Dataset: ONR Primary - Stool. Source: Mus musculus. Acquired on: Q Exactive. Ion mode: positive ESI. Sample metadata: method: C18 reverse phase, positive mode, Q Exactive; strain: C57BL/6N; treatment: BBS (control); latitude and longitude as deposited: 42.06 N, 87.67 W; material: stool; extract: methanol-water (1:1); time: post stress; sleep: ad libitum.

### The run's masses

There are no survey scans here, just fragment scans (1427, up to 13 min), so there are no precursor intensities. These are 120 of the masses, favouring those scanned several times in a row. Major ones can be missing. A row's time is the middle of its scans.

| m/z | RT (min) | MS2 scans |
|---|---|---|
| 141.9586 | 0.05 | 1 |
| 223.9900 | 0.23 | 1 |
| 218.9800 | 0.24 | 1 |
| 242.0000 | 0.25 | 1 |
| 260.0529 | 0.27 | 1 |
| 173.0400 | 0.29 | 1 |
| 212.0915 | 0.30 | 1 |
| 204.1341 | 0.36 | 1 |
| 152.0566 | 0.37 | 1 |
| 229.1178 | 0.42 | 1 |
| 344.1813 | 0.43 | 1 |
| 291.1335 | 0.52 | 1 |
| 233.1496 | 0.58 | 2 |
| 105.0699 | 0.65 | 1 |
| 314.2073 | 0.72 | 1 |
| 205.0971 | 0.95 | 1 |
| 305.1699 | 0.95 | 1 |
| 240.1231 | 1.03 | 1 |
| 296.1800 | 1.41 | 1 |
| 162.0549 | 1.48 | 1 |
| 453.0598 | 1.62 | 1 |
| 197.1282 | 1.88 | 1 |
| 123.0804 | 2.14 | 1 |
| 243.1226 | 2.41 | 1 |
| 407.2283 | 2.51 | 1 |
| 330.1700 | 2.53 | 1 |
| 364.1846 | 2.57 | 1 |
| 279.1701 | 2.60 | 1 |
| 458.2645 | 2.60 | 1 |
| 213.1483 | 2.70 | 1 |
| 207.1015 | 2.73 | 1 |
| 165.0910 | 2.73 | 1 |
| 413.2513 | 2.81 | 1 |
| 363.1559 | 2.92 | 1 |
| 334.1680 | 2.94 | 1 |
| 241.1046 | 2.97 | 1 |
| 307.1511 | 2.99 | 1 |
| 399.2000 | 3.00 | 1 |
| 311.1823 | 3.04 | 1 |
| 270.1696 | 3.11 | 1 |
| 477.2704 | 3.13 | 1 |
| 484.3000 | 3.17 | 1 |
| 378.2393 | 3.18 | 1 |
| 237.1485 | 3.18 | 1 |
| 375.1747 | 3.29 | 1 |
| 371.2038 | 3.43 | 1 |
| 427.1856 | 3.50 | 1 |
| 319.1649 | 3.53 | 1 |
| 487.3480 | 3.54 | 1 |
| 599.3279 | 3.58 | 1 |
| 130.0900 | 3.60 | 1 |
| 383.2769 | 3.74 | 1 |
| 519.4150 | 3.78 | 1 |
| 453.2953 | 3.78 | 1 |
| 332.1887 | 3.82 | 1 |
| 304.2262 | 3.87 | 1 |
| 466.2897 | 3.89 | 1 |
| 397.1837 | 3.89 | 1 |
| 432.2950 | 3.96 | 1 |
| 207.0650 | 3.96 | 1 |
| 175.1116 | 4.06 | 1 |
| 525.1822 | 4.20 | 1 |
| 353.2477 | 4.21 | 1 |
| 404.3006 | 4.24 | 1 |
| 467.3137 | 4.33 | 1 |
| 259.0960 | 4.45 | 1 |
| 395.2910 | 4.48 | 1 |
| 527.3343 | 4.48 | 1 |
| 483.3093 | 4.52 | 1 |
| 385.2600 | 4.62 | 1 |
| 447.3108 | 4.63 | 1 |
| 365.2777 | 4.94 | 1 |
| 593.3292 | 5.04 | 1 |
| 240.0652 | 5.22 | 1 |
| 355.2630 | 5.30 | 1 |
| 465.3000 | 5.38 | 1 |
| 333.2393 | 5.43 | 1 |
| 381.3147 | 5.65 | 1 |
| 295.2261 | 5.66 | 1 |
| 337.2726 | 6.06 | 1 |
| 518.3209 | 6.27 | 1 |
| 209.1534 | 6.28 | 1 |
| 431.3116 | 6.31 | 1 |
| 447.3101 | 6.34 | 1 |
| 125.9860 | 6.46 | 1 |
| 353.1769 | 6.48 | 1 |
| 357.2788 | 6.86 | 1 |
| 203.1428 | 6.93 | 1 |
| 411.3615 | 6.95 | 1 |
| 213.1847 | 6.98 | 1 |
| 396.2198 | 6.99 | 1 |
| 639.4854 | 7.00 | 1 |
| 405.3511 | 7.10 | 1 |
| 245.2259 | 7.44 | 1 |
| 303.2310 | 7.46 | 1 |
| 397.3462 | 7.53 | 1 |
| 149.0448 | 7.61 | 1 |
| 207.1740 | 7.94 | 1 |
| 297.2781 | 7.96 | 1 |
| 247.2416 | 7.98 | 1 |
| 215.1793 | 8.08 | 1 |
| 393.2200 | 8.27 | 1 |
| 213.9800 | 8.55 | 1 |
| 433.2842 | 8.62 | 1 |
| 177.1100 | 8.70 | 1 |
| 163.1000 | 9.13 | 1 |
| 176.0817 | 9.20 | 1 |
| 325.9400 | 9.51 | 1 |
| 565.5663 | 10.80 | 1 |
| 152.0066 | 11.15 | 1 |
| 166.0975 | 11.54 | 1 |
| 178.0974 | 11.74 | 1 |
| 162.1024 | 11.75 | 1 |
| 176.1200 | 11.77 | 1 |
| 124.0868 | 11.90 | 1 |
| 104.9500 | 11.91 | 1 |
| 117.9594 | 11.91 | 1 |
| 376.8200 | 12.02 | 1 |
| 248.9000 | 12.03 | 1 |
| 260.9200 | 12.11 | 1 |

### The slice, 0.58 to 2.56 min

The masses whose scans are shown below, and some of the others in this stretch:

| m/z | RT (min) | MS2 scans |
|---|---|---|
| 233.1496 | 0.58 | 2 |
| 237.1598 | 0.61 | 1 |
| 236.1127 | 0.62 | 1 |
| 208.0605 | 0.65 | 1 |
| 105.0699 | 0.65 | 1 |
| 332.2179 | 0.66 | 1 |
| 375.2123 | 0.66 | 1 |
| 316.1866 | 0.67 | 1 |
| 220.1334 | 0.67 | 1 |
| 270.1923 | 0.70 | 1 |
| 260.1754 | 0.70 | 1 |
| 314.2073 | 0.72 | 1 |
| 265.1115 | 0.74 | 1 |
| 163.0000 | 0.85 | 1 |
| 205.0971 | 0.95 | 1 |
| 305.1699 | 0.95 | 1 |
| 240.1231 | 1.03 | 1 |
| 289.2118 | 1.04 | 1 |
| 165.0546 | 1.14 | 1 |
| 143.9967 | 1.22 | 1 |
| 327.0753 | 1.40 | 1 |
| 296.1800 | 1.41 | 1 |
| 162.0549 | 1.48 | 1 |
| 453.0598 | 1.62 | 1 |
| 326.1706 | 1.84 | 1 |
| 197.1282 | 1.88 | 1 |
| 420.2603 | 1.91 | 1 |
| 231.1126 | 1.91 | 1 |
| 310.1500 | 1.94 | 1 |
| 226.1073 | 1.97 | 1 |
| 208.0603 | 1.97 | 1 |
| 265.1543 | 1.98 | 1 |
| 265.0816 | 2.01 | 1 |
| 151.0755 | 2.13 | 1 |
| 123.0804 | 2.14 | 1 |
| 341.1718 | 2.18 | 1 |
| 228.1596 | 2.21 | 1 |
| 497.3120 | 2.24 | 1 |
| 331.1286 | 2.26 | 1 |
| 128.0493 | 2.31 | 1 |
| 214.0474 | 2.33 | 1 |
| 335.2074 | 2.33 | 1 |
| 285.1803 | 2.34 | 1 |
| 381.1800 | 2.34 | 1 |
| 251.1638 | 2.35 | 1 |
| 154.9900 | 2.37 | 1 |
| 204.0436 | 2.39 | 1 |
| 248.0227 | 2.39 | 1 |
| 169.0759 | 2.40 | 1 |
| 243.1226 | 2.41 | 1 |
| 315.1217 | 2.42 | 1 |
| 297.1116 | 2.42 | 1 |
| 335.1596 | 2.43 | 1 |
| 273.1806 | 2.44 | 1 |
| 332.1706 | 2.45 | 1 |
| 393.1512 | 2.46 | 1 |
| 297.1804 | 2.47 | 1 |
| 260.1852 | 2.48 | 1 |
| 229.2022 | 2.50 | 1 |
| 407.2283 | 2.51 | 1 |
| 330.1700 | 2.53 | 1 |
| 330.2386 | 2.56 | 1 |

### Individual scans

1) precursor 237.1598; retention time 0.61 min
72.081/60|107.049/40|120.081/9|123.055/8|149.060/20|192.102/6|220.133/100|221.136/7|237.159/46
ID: [M+H]+ of C13H20N2O2; best candidate, uncertain: N-(4-aminobutyl)-3-(4-hydroxyphenyl)propanimidic acid, NCCCCNC(=O)CCc1ccc(O)cc1. Estimated probability 0.62.
Structure candidates for C13H20N2O2 [M+H]+, most likely first:
  N-(4-aminobutyl)-3-(4-hydroxyphenyl)propanimidic acid, NCCCCNC(=O)CCc1ccc(O)cc1: 0.62
  N-(4-aminobutyl)-3-(2-hydroxyphenyl)propanamide, NCCCCNC(=O)CCc1ccccc1O: 0.04
  not listed: 0.34
Peak formulas, by exact mass:
  72.081: C4H10N+
  107.049: C7H7O+
  120.081: C8H10N+
  123.055: C6H7N2O+
  149.060: C9H9O2+
  192.102: C11H14NO2+
  220.133: C13H18NO2+
  237.159: precursor

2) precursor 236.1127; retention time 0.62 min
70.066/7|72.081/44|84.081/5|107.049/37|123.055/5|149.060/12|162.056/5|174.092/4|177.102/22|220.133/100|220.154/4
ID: Fragments with one fitting formula: 84.081 C5H10N+, 72.081 C4H10N+, 70.066 C4H8N+.

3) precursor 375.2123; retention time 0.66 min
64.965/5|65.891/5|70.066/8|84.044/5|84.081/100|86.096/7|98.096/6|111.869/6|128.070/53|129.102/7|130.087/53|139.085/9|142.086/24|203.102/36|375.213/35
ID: Tentative composition C17H31N2O7+. Another ion of the same compound would help confirm this. Estimated probability 0.56.
Peak formulas, by exact mass:
  70.066: C4H8N+
  84.044: C4H6NO+
  84.081: C5H10N+
  86.096: C5H12N+
  98.096: C6H12N+
  128.070: C6H10NO2+
  129.102: C6H13N2O+
  130.087: C6H12NO2+
  142.086: C7H12NO2+
  203.102: C8H15N2O4+
  375.213: precursor

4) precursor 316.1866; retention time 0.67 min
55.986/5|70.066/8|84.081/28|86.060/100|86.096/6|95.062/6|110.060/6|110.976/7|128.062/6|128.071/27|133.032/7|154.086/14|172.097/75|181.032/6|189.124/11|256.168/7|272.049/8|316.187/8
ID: C14H26N3O5+; most likely C14H25N3O5 as [M+H]+. No structure assigned. This scan alone may not settle the call. Estimated probability 0.77.
Peak formulas, by exact mass:
  70.066: C4H8N+
  84.081: C5H10N+
  86.060: C4H8NO+
  86.096: C5H12N+
  110.060: C6H8NO+
  128.071: C6H10NO2+
  154.086: C8H12NO2+
  172.097: C8H14NO3+
  189.124: C8H17N2O3+
  316.187: precursor

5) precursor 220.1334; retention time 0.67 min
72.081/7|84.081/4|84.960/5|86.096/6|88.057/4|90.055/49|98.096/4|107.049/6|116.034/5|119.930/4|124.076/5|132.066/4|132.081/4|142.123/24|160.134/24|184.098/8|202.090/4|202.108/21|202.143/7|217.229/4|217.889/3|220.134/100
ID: Elutes with scan 1, and together they fit one molecule, C13H20N2O2, as [M+H]+ there and [M+H-NH3]+ here. That would make the ion C13H18NO2+.

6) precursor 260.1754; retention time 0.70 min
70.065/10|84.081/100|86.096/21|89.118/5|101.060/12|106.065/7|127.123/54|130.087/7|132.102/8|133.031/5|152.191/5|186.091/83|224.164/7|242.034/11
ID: Candidate ion formulas, none certain: C15H22N3O+, score 0.82. If right, neutral C15H21N3O, [M+H]+. If C15H22N3O+: fragments: 186.091 C12H12NO+, 127.123 C7H15N2+, 106.065 C7H8N+, 86.096 C5H12N+, 84.081 C5H10N+, 70.065 C4H8N+.

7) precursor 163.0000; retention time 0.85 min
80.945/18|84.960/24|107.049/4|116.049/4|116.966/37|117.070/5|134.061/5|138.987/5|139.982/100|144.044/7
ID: Likely inorganic or metal-containing ion. Estimated probability 0.80.

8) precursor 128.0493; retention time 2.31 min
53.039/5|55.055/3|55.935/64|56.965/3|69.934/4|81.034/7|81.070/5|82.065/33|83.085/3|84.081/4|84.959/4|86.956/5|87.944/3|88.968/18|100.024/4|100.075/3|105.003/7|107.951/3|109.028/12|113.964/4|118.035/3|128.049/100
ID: Ion formula C9H6N+; adduct and structure open. Another ion of the same compound would help confirm this.

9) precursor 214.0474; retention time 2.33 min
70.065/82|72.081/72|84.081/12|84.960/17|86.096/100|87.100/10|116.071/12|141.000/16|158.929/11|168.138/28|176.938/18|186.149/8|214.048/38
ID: Tentative composition C10H9NNaO3+. Another ion of the same compound would help confirm this. Much of the strong signal is not assigned to this ion.

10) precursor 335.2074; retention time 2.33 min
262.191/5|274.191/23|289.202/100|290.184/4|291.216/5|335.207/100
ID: Candidate ion formulas, none certain: C17H27N4O3+, score 0.82; C16H31O7+, score 0.17. If right, neutral C17H26N4O3, [M+H]+. If C17H27N4O3+: fragment formulas: 289.202 C16H25N4O+, 274.191 C16H24N3O+, 262.191 C15H24N3O+. Precursor loses CH2O2 to 289.202.

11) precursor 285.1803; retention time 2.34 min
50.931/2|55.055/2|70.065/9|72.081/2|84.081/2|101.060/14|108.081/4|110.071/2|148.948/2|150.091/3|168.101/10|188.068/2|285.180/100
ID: Tentative composition C14H25N2O4+. Estimated probability 0.58.
Structure candidates for C14H24N2O4 [M+H]+, most likely first:
  O=C(O)CCCCN=CCCC=NCCCCC(=O)O (in silico): 0.13
  not listed: 0.87
Peak formulas, by exact mass:
  55.055: C4H7+
  70.065: C4H8N+
  72.081: C4H10N+
  84.081: C5H10N+
  101.060: C5H9O2+
  108.081: C7H10N+
  150.091: C9H12NO+
  168.101: C9H14NO2+
  285.180: precursor

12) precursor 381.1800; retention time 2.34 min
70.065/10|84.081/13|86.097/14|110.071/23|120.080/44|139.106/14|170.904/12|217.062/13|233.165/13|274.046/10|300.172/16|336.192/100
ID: Fragments with one fitting formula: 120.080 C8H10N+, 110.071 C5H8N3+, 86.097 C5H12N+, 84.081 C5H10N+, 70.065 C4H8N+. Commonly read as 120.080 (phenylalanine immonium), 110.071 (histidine immonium), though other structures fit.

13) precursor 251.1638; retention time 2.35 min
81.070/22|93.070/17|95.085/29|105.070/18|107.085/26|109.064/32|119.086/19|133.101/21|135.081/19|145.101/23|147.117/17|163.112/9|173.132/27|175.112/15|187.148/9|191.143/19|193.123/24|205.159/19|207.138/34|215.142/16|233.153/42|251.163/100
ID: Precursor loses H2O to 233.153, 2 H2O to 215.142, CH2O2 to 205.159, C2H4O2 to 191.143. Fragments with one fitting formula: 173.132 C13H17+, 163.112 C11H15O+, 147.117 C11H15+, 145.101 C11H13+, 135.081 C9H11O+, 133.101 C10H13+, 119.086 C9H11+, 107.085 C8H11+, 105.070 C8H9+, 95.085 C7H11+, 93.070 C7H9+, 81.070 C6H9+.

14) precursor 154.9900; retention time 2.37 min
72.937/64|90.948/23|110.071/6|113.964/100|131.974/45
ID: Likely inorganic or metal-containing ion. Estimated probability 0.80.

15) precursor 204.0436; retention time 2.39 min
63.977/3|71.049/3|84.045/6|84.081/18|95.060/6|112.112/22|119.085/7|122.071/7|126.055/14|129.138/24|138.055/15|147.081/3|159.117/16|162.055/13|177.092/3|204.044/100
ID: Tentative composition C6H10N3O3S+. This scan alone may not settle the call.

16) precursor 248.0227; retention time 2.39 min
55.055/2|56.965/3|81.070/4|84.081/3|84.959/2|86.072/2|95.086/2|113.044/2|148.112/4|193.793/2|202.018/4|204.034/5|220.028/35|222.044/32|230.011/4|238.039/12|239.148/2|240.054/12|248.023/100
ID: Likely calcium adduct ion: CaC10H10NO4+. Estimated probability 0.82.

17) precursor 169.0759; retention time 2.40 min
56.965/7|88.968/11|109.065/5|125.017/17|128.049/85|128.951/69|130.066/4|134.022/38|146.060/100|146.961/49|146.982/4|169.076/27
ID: Likely calcium adduct ion: CaC5H13N4+. This scan alone may not settle the call. Estimated probability 0.72.

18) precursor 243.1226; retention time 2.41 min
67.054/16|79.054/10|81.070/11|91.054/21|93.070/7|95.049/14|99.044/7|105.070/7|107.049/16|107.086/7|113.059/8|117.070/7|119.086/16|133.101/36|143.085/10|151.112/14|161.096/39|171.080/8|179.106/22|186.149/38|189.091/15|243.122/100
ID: Precursor loses 3 H2O to 189.091, CH2O2 + H2O to 179.106, C6H10O5 to 81.070. Fragments with one fitting formula: 151.112 C10H15O+, 133.101 C10H13+, 119.086 C9H11+, 107.086 C8H11+, 105.070 C8H9+, 99.044 C5H7O2+, 95.049 C6H7O+, 93.070 C7H9+, 91.054 C7H7+, 81.070 C6H9+, 79.054 C6H7+, 67.054 C5H7+. Commonly read as 91.054 (benzyl or tropylium), though other structures fit.

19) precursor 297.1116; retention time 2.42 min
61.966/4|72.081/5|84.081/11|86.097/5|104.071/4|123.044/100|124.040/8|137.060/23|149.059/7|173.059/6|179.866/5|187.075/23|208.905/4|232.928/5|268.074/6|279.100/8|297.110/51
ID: Fragments with one fitting formula: 137.060 C8H9O2+, 124.040 C6H6NO2+, 123.044 C7H7O2+, 86.097 C5H12N+, 84.081 C5H10N+.

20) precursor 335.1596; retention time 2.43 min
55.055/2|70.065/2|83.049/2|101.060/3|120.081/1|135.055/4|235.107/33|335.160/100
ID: Tentative composition C17H23N2O5+. This scan alone may not settle the call. Estimated probability 0.69.
Peak formulas, by exact mass:
  55.055: C4H7+
  70.065: C4H8N+
  83.049: C5H7O+
  101.060: C5H9O2+
  120.081: C8H10N+
  135.055: C7H7N2O+
  235.107: C12H15N2O3+
  335.160: precursor

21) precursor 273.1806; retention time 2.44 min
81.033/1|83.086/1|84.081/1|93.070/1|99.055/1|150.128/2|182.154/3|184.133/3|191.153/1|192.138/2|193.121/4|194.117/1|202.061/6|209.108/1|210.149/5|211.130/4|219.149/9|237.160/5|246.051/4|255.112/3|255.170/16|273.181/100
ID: C13H25N2O4+; most likely C13H24N2O4 as [M+H]+. No structure assigned. Estimated probability 0.87.
Peak formulas, by exact mass:
  81.033: C5H5O+
  83.086: C6H11+
  84.081: C5H10N+
  93.070: C7H9+
  99.055: C4H7N2O+
  150.128: C10H16N+
  182.154: C11H20NO+
  184.133: C10H18NO2+
  192.138: C12H18NO+
  194.117: C11H16NO2+
  210.149: C12H20NO2+
  219.149: C13H19N2O+
  237.160: C13H21N2O2+
  255.170: C13H23N2O3+
  273.181: precursor

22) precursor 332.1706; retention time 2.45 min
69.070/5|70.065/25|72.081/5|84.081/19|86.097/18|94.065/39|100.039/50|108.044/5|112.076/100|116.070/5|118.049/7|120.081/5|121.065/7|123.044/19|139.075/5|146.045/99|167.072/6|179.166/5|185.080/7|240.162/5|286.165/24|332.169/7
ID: C15H26NO7+; most likely C15H25NO7 as [M+H]+. No structure assigned. Estimated probability 0.82. Class: Carboxylic acids and derivatives. This scan alone may not settle the call.
Peak formulas, by exact mass:
  69.070: C5H9+
  70.065: C4H8N+
  72.081: C4H10N+
  84.081: C5H10N+
  86.097: C5H12N+
  94.065: C6H8N+
  100.039: C4H6NO2+
  108.044: C6H6NO+
  112.076: C6H10NO+
  116.070: C5H10NO2+
  118.049: C4H8NO3+
  120.081: C8H10N+
  121.065: C8H9O+
  123.044: C7H7O2+
  139.075: C8H11O2+
  146.045: C5H8NO4+
  185.080: C9H13O4+
  286.165: C14H24NO5+
  332.169: precursor

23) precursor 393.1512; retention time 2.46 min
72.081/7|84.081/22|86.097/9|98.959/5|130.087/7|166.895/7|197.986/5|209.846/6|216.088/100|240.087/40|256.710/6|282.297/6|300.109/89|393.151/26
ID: [M+H]+ of C16H20N6O6; best candidate, uncertain: COC(=O)NC(C(=O)OC)C(O)Cc1c(C)nc2n(C)c3nc[nH]c3c(=O)n12. Estimated probability 0.62.
Structure candidates for C16H20N6O6 [M+H]+, most likely first:
  COC(=O)NC(C(=O)OC)C(O)Cc1c(C)nc2n(C)c3nc[nH]c3c(=O)n12: 0.62
  COC(=O)NC(CC(O)c1c(C)nc2n(C)c3nc[nH]c3c(=O)n12)C(=O)OC (in silico): 0.03
  not listed: 0.35
Peak formulas, by exact mass:
  72.081: C4H10N+
  84.081: C5H10N+
  86.097: C5H12N+
  130.087: C6H12NO2+
  216.088: C10H10N5O+
  300.109: C14H14N5O3+
  393.151: precursor

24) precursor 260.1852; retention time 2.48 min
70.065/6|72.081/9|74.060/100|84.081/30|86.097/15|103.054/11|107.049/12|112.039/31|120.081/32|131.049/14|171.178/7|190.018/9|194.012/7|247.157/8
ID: Tentative composition C13H26NO4+. Estimated probability 0.86.
Peak formulas, by exact mass:
  70.065: C4H8N+
  72.081: C4H10N+
  74.060: C3H8NO+
  84.081: C5H10N+
  86.097: C5H12N+
  103.054: C8H7+
  107.049: C7H7O+
  112.039: C5H6NO2+
  120.081: C8H10N+
  131.049: C9H7O+

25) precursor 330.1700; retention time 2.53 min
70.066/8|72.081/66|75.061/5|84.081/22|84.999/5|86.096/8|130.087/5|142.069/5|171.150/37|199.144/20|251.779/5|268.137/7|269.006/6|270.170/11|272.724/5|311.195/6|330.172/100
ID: Fragments with one fitting formula: 171.150 C9H19N2O+, 130.087 C6H12NO2+, 86.096 C5H12N+, 84.081 C5H10N+, 72.081 C4H10N+, 70.066 C4H8N+. Commonly read as 84.081 (lysine or pipecolate immonium), though other structures fit.

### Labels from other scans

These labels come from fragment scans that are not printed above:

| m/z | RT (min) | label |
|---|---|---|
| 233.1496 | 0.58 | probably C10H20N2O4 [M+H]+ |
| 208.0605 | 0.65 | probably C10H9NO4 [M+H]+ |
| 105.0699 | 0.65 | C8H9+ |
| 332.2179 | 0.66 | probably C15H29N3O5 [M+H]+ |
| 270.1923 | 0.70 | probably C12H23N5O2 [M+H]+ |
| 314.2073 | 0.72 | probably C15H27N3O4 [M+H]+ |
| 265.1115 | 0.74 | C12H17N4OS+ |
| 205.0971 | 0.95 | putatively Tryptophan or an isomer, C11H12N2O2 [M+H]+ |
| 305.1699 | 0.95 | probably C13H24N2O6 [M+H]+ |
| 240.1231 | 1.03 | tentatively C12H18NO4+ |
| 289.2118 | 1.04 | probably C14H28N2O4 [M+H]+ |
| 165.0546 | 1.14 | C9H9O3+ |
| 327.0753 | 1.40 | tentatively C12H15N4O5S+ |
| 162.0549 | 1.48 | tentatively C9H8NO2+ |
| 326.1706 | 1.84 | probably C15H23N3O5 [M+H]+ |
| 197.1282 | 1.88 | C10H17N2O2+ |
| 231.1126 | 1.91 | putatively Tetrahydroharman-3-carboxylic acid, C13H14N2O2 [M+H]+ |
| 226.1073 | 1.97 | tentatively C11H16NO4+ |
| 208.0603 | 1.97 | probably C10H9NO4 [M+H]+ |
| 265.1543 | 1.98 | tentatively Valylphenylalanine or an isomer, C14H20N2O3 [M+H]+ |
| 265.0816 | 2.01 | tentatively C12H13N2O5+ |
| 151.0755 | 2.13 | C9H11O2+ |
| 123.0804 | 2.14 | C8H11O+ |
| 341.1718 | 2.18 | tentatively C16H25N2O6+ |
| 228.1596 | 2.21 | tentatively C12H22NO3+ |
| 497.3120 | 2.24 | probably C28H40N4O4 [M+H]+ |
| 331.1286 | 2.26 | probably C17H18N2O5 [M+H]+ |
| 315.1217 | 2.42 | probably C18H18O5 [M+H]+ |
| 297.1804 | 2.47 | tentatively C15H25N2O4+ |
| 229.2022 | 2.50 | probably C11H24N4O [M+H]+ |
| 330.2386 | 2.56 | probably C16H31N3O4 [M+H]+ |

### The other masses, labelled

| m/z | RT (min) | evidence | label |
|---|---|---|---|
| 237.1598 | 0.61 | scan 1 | tentatively N-(4-aminobutyl)-3-(4-hydroxyphenyl)propanimidic acid, C13H20N2O2 [M+H]+ |
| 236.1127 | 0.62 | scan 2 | no label |
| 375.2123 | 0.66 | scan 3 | tentatively C17H31N2O7+ |
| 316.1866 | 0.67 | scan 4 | probably C14H25N3O5 [M+H]+ |
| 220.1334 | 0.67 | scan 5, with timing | probably [M+H-NH3]+ of the molecule that gives 237.1598 (C13H20N2O2) |
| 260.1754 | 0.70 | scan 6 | no label |
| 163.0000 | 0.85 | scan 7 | probably an inorganic or metal-containing ion |
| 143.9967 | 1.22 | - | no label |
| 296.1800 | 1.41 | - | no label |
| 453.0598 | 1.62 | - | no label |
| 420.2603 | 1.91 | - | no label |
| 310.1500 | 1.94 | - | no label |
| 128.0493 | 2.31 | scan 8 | probably C9H6N+ |
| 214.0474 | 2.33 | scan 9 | tentatively C10H9NNaO3+ (the spectrum may be mixed) |
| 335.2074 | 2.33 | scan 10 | no label |
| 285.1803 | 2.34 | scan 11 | tentatively C14H25N2O4+ |
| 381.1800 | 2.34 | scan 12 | no label |
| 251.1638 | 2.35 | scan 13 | no label |
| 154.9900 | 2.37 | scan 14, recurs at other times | probably an inorganic or metal-containing ion (perhaps background, or a peak's tail) |
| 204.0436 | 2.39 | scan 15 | tentatively C6H10N3O3S+ |
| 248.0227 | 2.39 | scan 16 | probably a calcium adduct ion |
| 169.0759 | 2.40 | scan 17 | probably a calcium adduct ion |
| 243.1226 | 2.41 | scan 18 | no label |
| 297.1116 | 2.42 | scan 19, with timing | probably [M+H-H2O]+ of the molecule that gives 315.1217 (C18H18O5) |
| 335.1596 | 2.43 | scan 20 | tentatively C17H23N2O5+ |
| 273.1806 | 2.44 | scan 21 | probably C13H24N2O4 [M+H]+ |
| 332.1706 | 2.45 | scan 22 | probably C15H25NO7 [M+H]+ |
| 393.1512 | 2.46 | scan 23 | tentatively COC(=O)NC(C(=O)OC)C(O)Cc1c(C)nc2n(C)c3nc[nH]c3c(=O)n12, C16H20N6O6 [M+H]+ |
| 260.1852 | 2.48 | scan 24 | tentatively C13H26NO4+ |
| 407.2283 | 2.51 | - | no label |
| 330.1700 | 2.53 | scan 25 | no label |

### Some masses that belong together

- At 0.61 min, 2 masses probably come from one molecule, tentatively N-(4-aminobutyl)-3-(4-hydroxyphenyl)propanimidic acid (C13H20N2O2): 237.1598 [M+H]+ and 220.1334 [M+H-NH3]+.
- At 2.42 min, 2 masses probably come from one molecule, C18H18O5: 315.1217 [M+H]+ and 297.1116 [M+H-H2O]+.